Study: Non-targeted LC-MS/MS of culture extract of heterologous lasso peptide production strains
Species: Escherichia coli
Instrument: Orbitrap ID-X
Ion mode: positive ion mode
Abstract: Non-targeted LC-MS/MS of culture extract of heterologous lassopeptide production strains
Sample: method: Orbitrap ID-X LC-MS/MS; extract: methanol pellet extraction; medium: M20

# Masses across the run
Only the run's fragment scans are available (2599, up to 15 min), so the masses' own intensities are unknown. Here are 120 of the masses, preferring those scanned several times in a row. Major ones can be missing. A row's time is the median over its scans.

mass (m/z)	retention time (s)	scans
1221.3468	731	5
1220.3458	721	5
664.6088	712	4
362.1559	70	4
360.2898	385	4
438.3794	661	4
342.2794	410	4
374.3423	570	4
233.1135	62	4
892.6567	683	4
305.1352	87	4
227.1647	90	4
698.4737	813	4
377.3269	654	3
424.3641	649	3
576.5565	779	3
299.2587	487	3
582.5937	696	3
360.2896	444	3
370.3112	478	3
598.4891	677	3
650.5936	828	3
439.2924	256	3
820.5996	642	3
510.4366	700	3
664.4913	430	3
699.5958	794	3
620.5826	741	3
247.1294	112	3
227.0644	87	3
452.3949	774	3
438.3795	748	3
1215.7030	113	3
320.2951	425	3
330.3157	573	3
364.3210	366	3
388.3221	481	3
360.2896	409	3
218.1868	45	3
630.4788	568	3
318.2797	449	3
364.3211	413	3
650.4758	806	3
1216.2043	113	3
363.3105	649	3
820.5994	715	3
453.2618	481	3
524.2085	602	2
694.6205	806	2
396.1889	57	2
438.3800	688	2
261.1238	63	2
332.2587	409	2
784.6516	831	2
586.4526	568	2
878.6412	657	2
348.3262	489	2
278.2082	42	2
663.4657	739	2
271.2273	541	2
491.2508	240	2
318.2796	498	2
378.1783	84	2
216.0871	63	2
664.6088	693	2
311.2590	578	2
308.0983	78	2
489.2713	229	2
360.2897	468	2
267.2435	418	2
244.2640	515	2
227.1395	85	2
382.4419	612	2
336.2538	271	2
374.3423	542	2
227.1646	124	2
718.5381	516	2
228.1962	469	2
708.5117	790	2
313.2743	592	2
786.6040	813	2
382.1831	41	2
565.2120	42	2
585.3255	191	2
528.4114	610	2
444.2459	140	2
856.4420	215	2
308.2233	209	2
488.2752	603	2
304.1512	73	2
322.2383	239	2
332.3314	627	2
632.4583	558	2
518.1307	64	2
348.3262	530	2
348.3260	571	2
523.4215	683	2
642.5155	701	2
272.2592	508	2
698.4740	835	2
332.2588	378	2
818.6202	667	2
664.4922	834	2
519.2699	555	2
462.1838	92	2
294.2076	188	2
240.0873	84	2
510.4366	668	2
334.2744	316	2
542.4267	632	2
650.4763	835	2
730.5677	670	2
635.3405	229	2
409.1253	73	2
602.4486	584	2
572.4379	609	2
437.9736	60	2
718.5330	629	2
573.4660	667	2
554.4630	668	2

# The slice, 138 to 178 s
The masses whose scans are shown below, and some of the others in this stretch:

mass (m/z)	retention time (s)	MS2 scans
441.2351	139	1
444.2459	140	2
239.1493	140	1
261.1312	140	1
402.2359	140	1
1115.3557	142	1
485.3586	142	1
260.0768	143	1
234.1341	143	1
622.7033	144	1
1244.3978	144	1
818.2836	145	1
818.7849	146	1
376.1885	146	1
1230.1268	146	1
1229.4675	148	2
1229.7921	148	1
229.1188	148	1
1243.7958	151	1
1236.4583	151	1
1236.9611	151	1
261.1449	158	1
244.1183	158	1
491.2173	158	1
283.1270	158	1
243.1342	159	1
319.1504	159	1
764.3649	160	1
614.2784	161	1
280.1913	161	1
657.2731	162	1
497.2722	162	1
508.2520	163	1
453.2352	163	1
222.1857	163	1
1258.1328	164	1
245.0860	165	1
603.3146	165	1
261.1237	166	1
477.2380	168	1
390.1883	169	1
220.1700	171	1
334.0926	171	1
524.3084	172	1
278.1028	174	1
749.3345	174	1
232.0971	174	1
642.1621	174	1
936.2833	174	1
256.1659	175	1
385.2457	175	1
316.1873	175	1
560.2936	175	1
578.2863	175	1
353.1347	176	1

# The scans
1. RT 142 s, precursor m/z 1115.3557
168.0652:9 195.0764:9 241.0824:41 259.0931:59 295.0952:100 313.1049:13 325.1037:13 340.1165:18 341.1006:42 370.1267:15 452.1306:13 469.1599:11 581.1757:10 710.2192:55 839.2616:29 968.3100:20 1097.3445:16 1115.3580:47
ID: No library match. No confident formula. Losses from the precursor: H2O to 1097.3445. Fragments with one fitting formula: 168.0652 C8H10NO3+.

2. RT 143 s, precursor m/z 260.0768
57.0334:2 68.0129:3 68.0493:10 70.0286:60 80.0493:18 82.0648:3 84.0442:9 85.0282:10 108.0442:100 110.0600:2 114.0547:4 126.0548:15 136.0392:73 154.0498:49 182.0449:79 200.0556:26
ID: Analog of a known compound (CC(=O)OCC(NC(CCC(=O)O)C(=O)O)C(=O)O); mass difference -18.0106, -H2O. That gives C10H14NO7+. Treat the relationship as a lead only.
Assigned peaks:
  200.0556 = C8H10NO5+ loss of C2H4O2
  182.0449 = C8H8NO4+ loss of C2H6O3
  154.0498 = C7H8NO3+ loss of C3H6O4
  136.0392 = C7H6NO2+ loss of C3H8O5
  126.0548 = C6H8NO2+ loss of C4H6O5
  108.0442 = C6H6NO+ loss of C4H8O6
  85.0282 = C4H5O2+ loss of C6H9NO5
  84.0442 = C4H6NO+ loss of C6H8O6
  82.0648 = C5H8N+ loss of C5H6O7
  80.0493 = C5H6N+ loss of C5H8O7
  70.0286 = C3H4NO+ loss of C7H10O6

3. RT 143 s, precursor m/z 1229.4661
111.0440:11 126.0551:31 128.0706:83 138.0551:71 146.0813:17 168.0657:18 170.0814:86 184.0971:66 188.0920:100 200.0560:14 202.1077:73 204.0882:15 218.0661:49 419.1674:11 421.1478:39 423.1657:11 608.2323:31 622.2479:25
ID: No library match. No confident formula. Fragments with one fitting formula: 170.0814 C8H12NO3+, 168.0657 C8H10NO3+, 146.0813 C6H12NO3+, 138.0551 C7H8NO2+, 128.0706 C6H10NO2+, 126.0551 C6H8NO2+, 111.0440 C6H7O2+.

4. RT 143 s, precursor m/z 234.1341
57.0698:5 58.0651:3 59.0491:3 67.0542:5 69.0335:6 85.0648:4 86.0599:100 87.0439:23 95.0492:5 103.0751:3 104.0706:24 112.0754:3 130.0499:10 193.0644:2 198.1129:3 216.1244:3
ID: C10H19NO5, seen as [M+H]+. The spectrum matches Hopantenic acid, CC(C)(CO)C(O)C(=O)NCCCC(=O)O (MSI level 2).
Assigned peaks:
  198.1129 = C10H16NO3+ loss of 2 H2O
  130.0499 = C5H8NO3+ loss of C5H12O2
  112.0754 = C6H10NO+ loss of C4H10O4
  104.0706 = C4H10NO2+ loss of C6H10O3
  103.0751 = C5H11O2+ loss of C5H9NO3
  95.0492 = C6H7O+
  87.0439 = C4H7O2+ loss of C6H13NO3
  86.0599 = C4H8NO+ loss of C6H12O4
  85.0648 = C5H9O+ loss of C5H11NO4
  69.0335 = C4H5O+ loss of C6H15NO4
  67.0542 = C5H7+ loss of C5H13NO5
  59.0491 = C3H7O+ loss of C7H13NO4
  57.0698 = C4H9+ loss of C6H11NO5

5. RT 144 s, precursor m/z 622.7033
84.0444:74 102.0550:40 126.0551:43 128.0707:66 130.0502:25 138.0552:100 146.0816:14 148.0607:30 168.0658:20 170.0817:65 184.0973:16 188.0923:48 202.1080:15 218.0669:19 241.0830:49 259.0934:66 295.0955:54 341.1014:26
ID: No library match. No confident formula. Fragments with one fitting formula: 170.0817 C8H12NO3+, 168.0658 C8H10NO3+, 146.0816 C6H12NO3+, 138.0552 C7H8NO2+, 130.0502 C5H8NO3+, 128.0707 C6H10NO2+, 126.0551 C6H8NO2+, 102.0550 C4H8NO2+, 84.0444 C4H6NO+.

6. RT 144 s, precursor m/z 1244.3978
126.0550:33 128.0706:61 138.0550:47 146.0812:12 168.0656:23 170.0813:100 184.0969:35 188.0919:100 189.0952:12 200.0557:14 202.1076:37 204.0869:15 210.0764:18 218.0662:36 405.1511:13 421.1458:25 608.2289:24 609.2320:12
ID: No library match. No confident formula. Fragments with one fitting formula: 170.0813 C8H12NO3+, 168.0656 C8H10NO3+, 146.0812 C6H12NO3+, 138.0550 C7H8NO2+, 128.0706 C6H10NO2+, 126.0550 C6H8NO2+.

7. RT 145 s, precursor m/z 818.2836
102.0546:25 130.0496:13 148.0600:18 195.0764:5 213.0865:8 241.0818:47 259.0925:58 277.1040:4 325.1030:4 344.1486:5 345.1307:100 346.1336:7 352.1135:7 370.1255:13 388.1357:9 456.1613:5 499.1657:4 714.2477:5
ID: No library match. No confident formula. Fragments with one fitting formula: 130.0496 C5H8NO3+, 102.0546 C4H8NO2+.

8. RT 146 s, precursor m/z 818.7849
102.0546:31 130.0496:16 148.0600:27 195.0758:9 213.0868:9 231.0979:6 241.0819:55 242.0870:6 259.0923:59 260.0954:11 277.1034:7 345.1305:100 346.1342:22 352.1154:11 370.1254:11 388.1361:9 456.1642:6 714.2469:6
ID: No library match. No confident formula. Fragments with one fitting formula: 130.0496 C5H8NO3+, 102.0546 C4H8NO2+.

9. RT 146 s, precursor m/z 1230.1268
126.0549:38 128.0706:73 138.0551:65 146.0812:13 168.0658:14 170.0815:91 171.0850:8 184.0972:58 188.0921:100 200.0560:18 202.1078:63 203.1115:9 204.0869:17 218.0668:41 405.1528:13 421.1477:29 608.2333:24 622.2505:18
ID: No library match. No confident formula. Fragments with one fitting formula: 170.0815 C8H12NO3+, 168.0658 C8H10NO3+, 146.0812 C6H12NO3+, 138.0551 C7H8NO2+, 128.0706 C6H10NO2+, 126.0549 C6H8NO2+.

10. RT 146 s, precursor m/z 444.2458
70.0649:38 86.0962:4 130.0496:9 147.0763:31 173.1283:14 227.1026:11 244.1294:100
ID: C19H34N5O7+; most likely C19H33N5O7 as [M+H]+. No structure assigned. Estimated probability 0.96.
Assigned peaks:
  244.1294 = C10H18N3O4+
  227.1026 = C10H15N2O4+
  173.1283 = C8H17N2O2+
  147.0763 = C5H11N2O3+
  130.0496 = C5H8NO3+
  70.0649 = C4H8N+

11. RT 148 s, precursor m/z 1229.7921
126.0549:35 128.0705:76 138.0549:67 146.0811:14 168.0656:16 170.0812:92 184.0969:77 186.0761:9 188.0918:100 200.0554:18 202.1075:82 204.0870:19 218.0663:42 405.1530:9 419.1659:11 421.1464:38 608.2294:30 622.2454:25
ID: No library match. No confident formula. Fragments with one fitting formula: 170.0812 C8H12NO3+, 168.0656 C8H10NO3+, 146.0811 C6H12NO3+, 138.0549 C7H8NO2+, 128.0705 C6H10NO2+, 126.0549 C6H8NO2+.

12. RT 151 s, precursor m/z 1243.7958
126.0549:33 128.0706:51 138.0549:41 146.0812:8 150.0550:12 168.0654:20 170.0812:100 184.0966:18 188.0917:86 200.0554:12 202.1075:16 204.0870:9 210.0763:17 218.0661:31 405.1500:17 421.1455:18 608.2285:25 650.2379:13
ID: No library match. No confident formula. Fragments with one fitting formula: 170.0812 C8H12NO3+, 168.0654 C8H10NO3+, 146.0812 C6H12NO3+, 138.0549 C7H8NO2+, 128.0706 C6H10NO2+, 126.0549 C6H8NO2+.

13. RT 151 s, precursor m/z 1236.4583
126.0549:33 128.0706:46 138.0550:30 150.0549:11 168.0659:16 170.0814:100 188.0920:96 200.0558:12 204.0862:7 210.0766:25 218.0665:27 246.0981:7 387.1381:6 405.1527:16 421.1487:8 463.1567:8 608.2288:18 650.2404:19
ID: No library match. No confident formula. Fragments with one fitting formula: 170.0814 C8H12NO3+, 168.0659 C8H10NO3+, 138.0550 C7H8NO2+, 128.0706 C6H10NO2+, 126.0549 C6H8NO2+.

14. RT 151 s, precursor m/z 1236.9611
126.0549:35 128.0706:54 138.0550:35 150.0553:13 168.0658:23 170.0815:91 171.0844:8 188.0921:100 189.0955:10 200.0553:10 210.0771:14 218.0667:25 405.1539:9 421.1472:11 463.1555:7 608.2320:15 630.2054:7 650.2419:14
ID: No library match. No confident formula. Fragments with one fitting formula: 170.0815 C8H12NO3+, 168.0658 C8H10NO3+, 138.0550 C7H8NO2+, 128.0706 C6H10NO2+, 126.0549 C6H8NO2+.

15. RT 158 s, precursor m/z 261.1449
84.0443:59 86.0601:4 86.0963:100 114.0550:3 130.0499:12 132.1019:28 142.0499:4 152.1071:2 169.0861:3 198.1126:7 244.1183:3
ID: Putatively gamma-Glutamylleucine (C11H20N2O5, [M+H]+): C(CC(O)=NC(CC(C)C)C(=O)O)C(N)C(=O)O No standard was run, so an isomer is possible.
Assigned peaks:
  244.1183 = C11H18NO5+ loss of NH3
  198.1126 = C10H16NO3+ loss of CH5NO2
  169.0861 = C9H13O3+ loss of C2H8N2O2
  152.1071 = C9H14NO+ loss of C2H7NO4
  142.0499 = C6H8NO3+ loss of C5H13NO2
  132.1019 = C6H14NO2+ loss of C5H7NO3
  130.0499 = C5H8NO3+ loss of C6H13NO2
  86.0963 = C5H12N+ loss of C6H9NO5
  86.0601 = C4H8NO+ loss of C7H13NO4
  84.0443 = C4H6NO+ loss of C7H15NO4

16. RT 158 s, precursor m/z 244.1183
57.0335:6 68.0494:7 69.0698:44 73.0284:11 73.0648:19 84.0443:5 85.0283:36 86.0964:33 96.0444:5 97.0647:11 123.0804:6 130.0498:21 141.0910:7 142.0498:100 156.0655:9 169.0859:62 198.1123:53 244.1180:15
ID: Elutes with scan 15, and the two masses fit one molecule, C11H20N2O5, as [M+H]+ there and [M+H-NH3]+ here. The ion is then C11H18NO5+.
Assigned peaks:
  244.1180 = C11H18NO5+ precursor
  198.1123 = C10H16NO3+ loss of CH2O2
  169.0859 = C9H13O3+ loss of C2H5NO2
  156.0655 = C7H10NO3+ loss of C4H8O2
  142.0498 = C6H8NO3+ loss of C5H10O2
  141.0910 = C8H13O2+ loss of C3H5NO3
  130.0498 = C5H8NO3+ loss of C6H10O2
  123.0804 = C8H11O+ loss of C3H7NO4
  97.0647 = C6H9O+ loss of C5H9NO4
  96.0444 = C5H6NO+ loss of C6H12O4
  86.0964 = C5H12N+ loss of C6H6O5
  85.0283 = C4H5O2+ loss of C7H13NO3
  84.0443 = C4H6NO+ loss of C7H12O4
  73.0648 = C4H9O+ loss of C7H9NO4
  73.0284 = C3H5O2+ loss of C8H13NO3
  69.0698 = C5H9+ loss of C6H9NO5
  68.0494 = C4H6N+ loss of C7H12O5
  57.0335 = C3H5O+ loss of C8H13NO4
Chance of each structure for C11H17NO5 [M+H]+:
  CC(C)CC(C(=O)O)N1CC(C(=O)O)CC1=O: 0.37
  CCC(C)C(C(=O)O)N1CC(C(=O)O)CC1=O: 0.05
  other: 0.58

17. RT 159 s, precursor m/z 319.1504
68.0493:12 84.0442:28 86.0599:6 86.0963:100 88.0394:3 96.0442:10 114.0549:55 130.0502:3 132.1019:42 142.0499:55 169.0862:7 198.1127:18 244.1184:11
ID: C13H23N2O7+; most likely C13H22N2O7 as [M+H]+. No structure assigned. Estimated probability 1.00.
Assigned peaks:
  244.1184 = C11H18NO5+ loss of C2H5NO2
  198.1127 = C10H16NO3+ loss of C3H7NO4
  169.0862 = C9H13O3+ loss of C4H10N2O4
  142.0499 = C6H8NO3+ loss of C7H15NO4
  132.1019 = C6H14NO2+ loss of C7H9NO5
  114.0549 = C5H8NO2+
  96.0442 = C5H6NO+
  86.0963 = C5H12N+
  86.0599 = C4H8NO+
  84.0442 = C4H6NO+
  68.0493 = C4H6N+

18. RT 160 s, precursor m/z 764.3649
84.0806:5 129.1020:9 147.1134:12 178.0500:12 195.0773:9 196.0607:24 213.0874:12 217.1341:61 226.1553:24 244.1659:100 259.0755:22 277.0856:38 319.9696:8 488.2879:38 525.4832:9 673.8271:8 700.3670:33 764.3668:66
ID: C35H54N7O10S+; most likely C35H53N7O10S as [M+H]+. No structure assigned. Estimated probability 0.92.
Assigned peaks:
  764.3668 = C35H54N7O10S+ precursor
  319.9696 = C9H6NO10S+
  244.1659 = C11H22N3O3+
  226.1553 = C11H20N3O2+
  217.1341 = C13H17N2O+
  147.1134 = C6H15N2O2+
  129.1020 = C6H13N2O+
  84.0806 = C5H10N+
Chance of each structure for C35H53N7O10S [M+H]+:
  CS(=O)CCC(NC(=O)C(N)CCC(=O)O)C(=O)N1CCCC1C(=O)NC(Cc1ccccc1)C(=O)N1CCCC1C(=O)NC(CCCCN)C(=O)O (in silico): 0.23
  other: 0.77

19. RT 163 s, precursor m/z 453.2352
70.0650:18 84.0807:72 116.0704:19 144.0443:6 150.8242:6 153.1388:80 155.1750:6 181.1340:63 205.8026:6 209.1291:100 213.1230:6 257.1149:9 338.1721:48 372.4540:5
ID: C21H33N4O7+; most likely C21H32N4O7 as [M+H]+. No structure assigned. Estimated probability 0.91.
Assigned peaks:
  213.1230 = C10H17N2O3+
  209.1291 = C11H17N2O2+
  181.1340 = C10H17N2O+
  153.1388 = C9H17N2+
  144.0443 = C9H6NO+
  116.0704 = C5H10NO2+
  84.0807 = C5H10N+
  70.0650 = C4H8N+

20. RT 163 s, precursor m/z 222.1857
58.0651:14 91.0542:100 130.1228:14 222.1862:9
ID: C14H24NO+; most likely C14H24NO as [M]+. No structure assigned. Estimated probability 0.88.
Assigned peaks:
  222.1862 = C14H24NO+ precursor
  130.1228 = C7H16NO+ loss of C7H8
  91.0542 = C7H7+ loss of C7H17NO
  58.0651 = C3H8N+ loss of C11H16O
Chance of each structure for C14H24NO [M]+:
  C[N+](C)(CCCCCO)Cc1ccccc1 (in silico): 0.15
  other: 0.85

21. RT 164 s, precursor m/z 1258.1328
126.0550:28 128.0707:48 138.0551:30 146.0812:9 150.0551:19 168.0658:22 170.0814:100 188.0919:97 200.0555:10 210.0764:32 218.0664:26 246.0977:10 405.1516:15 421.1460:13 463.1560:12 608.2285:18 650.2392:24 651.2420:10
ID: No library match. No confident formula. Fragments with one fitting formula: 170.0814 C8H12NO3+, 168.0658 C8H10NO3+, 146.0812 C6H12NO3+, 138.0551 C7H8NO2+, 128.0707 C6H10NO2+, 126.0550 C6H8NO2+.

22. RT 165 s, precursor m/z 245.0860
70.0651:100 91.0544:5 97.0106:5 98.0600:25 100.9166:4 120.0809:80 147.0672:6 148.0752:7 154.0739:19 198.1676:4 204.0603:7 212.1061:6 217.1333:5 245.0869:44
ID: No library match. Tentative formulas, best first: C12H13N4S+, score 0.69. If right, neutral C12H12N4S, [M+H]+. Under C12H13N4S+: peaks explained: 147.0672 C7H7N4+, 120.0809 C8H10N+, 97.0106 C5H5S+, 91.0544 C7H7+, 70.0651 C4H8N+.

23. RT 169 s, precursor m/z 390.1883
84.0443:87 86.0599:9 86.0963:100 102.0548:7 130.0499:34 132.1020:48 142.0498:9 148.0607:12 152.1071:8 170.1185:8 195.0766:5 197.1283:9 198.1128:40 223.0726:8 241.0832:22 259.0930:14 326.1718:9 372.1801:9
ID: C16H28N3O8+; most likely C16H27N3O8 as [M+H]+. No structure assigned. Estimated probability 1.00. Likely class: Carboxylic acids and derivatives.
Assigned peaks:
  326.1718 = C15H24N3O5+ loss of CH2O2 + H2O
  259.0930 = C10H15N2O6+ loss of C6H13NO2
  198.1128 = C10H16NO3+ loss of C6H12N2O5
  197.1283 = C10H17N2O2+ loss of C6H11NO6
  195.0766 = C9H11N2O3+ loss of C7H17NO5
  152.1071 = C9H14NO+
  148.0607 = C5H10NO4+
  142.0498 = C6H8NO3+
  132.1020 = C6H14NO2+
  130.0499 = C5H8NO3+
  102.0548 = C4H8NO2+
  86.0963 = C5H12N+
  86.0599 = C4H8NO+
  84.0443 = C4H6NO+

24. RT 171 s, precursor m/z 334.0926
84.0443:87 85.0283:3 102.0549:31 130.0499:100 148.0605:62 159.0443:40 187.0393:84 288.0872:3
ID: C16H16NO7+; most likely C16H15NO7 as [M+H]+. No structure assigned. Estimated probability 0.99.
Assigned peaks:
  187.0393 = C11H7O3+ loss of C5H9NO4
  159.0443 = C10H7O2+ loss of C6H9NO5
  148.0605 = C5H10NO4+ loss of C11H6O3
  130.0499 = C5H8NO3+
  102.0549 = C4H8NO2+
  84.0443 = C4H6NO+

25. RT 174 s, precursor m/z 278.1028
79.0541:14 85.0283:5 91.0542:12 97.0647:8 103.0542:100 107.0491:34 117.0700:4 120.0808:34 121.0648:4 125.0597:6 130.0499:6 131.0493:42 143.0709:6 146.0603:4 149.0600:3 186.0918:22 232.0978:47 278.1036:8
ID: C14H16NO5+; most likely C14H15NO5 as [M+H]+. No structure assigned. Estimated probability 0.92.
Assigned peaks:
  278.1036 = C14H16NO5+ precursor
  186.0918 = C12H12NO+ loss of C2H4O4
  146.0603 = C9H8NO+ loss of C5H8O4
  143.0709 = C7H11O3+ loss of C7H5NO2
  131.0493 = C9H7O+ loss of C5H9NO4
  130.0499 = C5H8NO3+ loss of C9H8O2
  125.0597 = C7H9O2+ loss of C7H7NO3
  121.0648 = C8H9O+ loss of C6H7NO4
  120.0808 = C8H10N+ loss of C6H6O5
  107.0491 = C7H7O+ loss of C7H9NO4
  103.0542 = C8H7+ loss of C6H9NO5
  97.0647 = C6H9O+ loss of C8H7NO4
  91.0542 = C7H7+ loss of C7H9NO5
  85.0283 = C4H5O2+ loss of C10H11NO3
  79.0541 = C6H7+ loss of C8H9NO5
Chance of each structure for C14H15NO5 [M+H]+:
  O=C(O)C1CC(=O)N(C(Cc2ccccc2)C(=O)O)C1: 0.10
  O=C(O)C1CCC(=O)N1C(Cc1ccccc1)C(=O)O (in silico): 0.10
  other: 0.80

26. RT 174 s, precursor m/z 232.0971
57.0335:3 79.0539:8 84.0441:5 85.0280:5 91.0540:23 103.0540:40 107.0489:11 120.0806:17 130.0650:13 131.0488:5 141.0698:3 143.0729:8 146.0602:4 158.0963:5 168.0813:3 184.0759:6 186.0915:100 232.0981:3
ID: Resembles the [M+H]+ spectrum of 3-phenyl-2-pyrrolylpropanoic acid (O=C(O)C(Cc1ccccc1)n1cccc1, m/z 216.1019); the precursor differs by +O. Formula C13H13NO3, [M+H]+. Likely change: an extra oxygen (hydroxylated or oxidized form). The link is tentative.
Assigned peaks:
  232.0981 = C13H14NO3+ precursor
  186.0915 = C12H12NO+ loss of CH2O2
  184.0759 = C12H10NO+ loss of CH4O2
  168.0813 = C12H10N+ loss of CH2O2 + H2O
  141.0698 = C11H9+ loss of C2H5NO3
  131.0488 = C9H7O+ loss of C4H7NO2
  107.0489 = C7H7O+ loss of C6H7NO2
  103.0540 = C8H7+ loss of C5H7NO3
  91.0540 = C7H7+ loss of C6H7NO3
  84.0441 = C4H6NO+ loss of C9H8O2
  79.0539 = C6H7+ loss of C7H7NO3

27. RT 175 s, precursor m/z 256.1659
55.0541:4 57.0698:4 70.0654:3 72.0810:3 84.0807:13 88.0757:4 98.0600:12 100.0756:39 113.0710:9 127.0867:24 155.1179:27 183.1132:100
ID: C12H22N3O3+; most likely C12H21N3O3 as [M+H]+. No structure assigned. Estimated probability 0.73.
Assigned peaks:
  183.1132 = C9H15N2O2+ loss of C3H7NO
  155.1179 = C8H15N2O+ loss of C4H7NO2
  127.0867 = C6H11N2O+ loss of C6H11NO2
  113.0710 = C5H9N2O+ loss of C7H13NO2
  100.0756 = C5H10NO+ loss of C7H12N2O2
  98.0600 = C5H8NO+ loss of C7H14N2O2
  88.0757 = C4H10NO+ loss of C8H12N2O2
  84.0807 = C5H10N+ loss of C7H12N2O3
  57.0698 = C4H9+ loss of C8H13N3O3
  55.0541 = C4H7+

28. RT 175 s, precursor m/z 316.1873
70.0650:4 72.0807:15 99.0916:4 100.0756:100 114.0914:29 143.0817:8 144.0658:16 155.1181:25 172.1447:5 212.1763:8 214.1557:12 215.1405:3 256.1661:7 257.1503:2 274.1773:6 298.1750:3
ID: C14H26N3O5+; most likely C14H25N3O5 as [M+H]+. No structure assigned. Estimated probability 0.93.
Assigned peaks:
  256.1661 = C12H22N3O3+ loss of C2H4O2
  214.1557 = C10H20N3O2+ loss of C4H6O3
  212.1763 = C11H22N3O+ loss of C3H4O4
  172.1447 = C8H18N3O+ loss of C6H8O4
  155.1181 = C8H15N2O+ loss of C6H11NO4
  144.0658 = C6H10NO3+ loss of C8H16N2O2
  143.0817 = C6H11N2O2+ loss of C8H15NO3
  114.0914 = C6H12NO+
  100.0756 = C5H10NO+
  72.0807 = C4H10N+

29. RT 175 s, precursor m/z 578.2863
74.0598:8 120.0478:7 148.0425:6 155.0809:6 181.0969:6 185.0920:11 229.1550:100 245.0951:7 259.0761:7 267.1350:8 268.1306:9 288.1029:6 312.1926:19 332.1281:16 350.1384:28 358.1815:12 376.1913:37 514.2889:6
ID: C24H44N5O9S+; most likely C24H43N5O9S as [M+H]+. No structure assigned. Estimated probability 0.96. Likely class: Polypeptides.
Assigned peaks:
  358.1815 = C12H28N3O9+
  350.1384 = C13H24N3O6S+
  332.1281 = C13H22N3O5S+
  288.1029 = C7H18N3O9+
  229.1550 = C11H21N2O3+
  185.0920 = C8H13N2O3+
  181.0969 = C9H13N2O2+
  155.0809 = C7H11N2O2+
  148.0425 = C5H10NO2S+
  120.0478 = C4H10NOS+
  74.0598 = C3H8NO+

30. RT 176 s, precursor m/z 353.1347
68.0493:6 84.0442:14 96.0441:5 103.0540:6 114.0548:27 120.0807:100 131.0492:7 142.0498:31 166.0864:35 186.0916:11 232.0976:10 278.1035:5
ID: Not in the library, but it fragments like Glutamylphenylalanine (NC(CCC(=O)NC(Cc1ccccc1)C(=O)O)C(=O)O) offset by +58.0055 = +C2H2O2. Formula C16H20N2O7, [M+H]+. The scaffold is a hypothesis.
Assigned peaks:
  232.0976 = C13H14NO3+ loss of C3H7NO4
  186.0916 = C12H12NO+ loss of C4H9NO6
  166.0864 = C9H12NO2+ loss of C7H9NO5
  142.0498 = C6H8NO3+
  131.0492 = C9H7O+
  120.0807 = C8H10N+
  114.0548 = C5H8NO2+
  103.0540 = C8H7+
  84.0442 = C4H6NO+

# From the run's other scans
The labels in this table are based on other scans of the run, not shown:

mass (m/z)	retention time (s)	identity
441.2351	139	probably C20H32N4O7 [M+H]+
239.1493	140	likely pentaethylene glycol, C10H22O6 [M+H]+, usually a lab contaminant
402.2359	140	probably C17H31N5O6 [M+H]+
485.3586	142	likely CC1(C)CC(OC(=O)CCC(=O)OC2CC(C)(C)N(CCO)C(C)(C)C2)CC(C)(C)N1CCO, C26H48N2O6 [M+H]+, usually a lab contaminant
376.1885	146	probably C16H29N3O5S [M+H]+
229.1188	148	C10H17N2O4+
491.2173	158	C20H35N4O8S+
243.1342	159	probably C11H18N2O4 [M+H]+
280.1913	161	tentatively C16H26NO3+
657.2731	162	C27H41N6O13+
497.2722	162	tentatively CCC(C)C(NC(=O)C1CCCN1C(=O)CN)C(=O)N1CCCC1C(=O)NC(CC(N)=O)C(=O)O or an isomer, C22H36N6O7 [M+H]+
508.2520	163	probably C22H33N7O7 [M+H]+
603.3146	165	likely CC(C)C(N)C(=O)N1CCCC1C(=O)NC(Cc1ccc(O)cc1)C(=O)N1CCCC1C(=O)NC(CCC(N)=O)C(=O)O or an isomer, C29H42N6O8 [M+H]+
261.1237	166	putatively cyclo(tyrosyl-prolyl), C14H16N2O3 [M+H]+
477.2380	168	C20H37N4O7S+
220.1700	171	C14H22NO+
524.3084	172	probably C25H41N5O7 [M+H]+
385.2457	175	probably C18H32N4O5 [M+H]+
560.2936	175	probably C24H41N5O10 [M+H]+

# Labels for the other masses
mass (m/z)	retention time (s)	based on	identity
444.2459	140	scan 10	probably C19H33N5O7 [M+H]+
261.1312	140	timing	probably [M+Na]+ of the molecule that gives 239.1493 (likely pentaethylene glycol), usually a lab contaminant
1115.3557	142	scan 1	not assigned
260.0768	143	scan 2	C10H14NO7+
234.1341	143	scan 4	putatively Hopantenic acid, C10H19NO5 [M+H]+
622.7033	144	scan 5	not assigned
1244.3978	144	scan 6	not assigned
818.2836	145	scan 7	not assigned
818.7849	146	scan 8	not assigned
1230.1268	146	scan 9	not assigned
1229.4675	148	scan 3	not assigned
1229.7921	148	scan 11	not assigned
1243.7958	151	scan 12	not assigned
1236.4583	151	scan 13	not assigned
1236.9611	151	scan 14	not assigned
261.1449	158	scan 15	putatively gamma-Glutamylleucine or an isomer, C11H20N2O5 [M+H]+
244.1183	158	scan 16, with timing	probably [M+H-NH3]+ of the molecule that gives 261.1449 (putatively gamma-Glutamylleucine or an isomer)
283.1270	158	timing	probably [M+Na]+ of the molecule that gives 261.1449 (putatively gamma-Glutamylleucine or an isomer)
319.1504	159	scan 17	probably C13H22N2O7 [M+H]+
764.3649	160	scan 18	probably C35H53N7O10S [M+H]+
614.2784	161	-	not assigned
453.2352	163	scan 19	probably C21H32N4O7 [M+H]+
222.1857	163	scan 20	probably C14H24NO [M]+
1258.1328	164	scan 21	not assigned
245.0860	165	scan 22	not assigned
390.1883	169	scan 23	probably C16H27N3O8 [M+H]+
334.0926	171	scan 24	probably C16H15NO7 [M+H]+
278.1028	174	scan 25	probably C14H15NO5 [M+H]+
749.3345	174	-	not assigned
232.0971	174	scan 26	probably C13H13NO3 [M+H]+
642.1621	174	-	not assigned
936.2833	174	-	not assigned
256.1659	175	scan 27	probably C12H21N3O3 [M+H]+
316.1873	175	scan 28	probably C14H25N3O5 [M+H]+
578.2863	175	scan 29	probably C24H43N5O9S [M+H]+
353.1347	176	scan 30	probably C16H20N2O7 [M+H]+

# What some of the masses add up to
- At 140 s, 2 masses probably come from one molecule, likely pentaethylene glycol (C10H22O6), usually a lab contaminant: 239.1493 [M+H]+ and 261.1312 [M+Na]+.
- At 158 s, 3 masses probably come from one molecule, putatively gamma-Glutamylleucine or an isomer (C11H20N2O5): 261.1449 [M+H]+, 283.1270 [M+Na]+ and 244.1183 [M+H-NH3]+.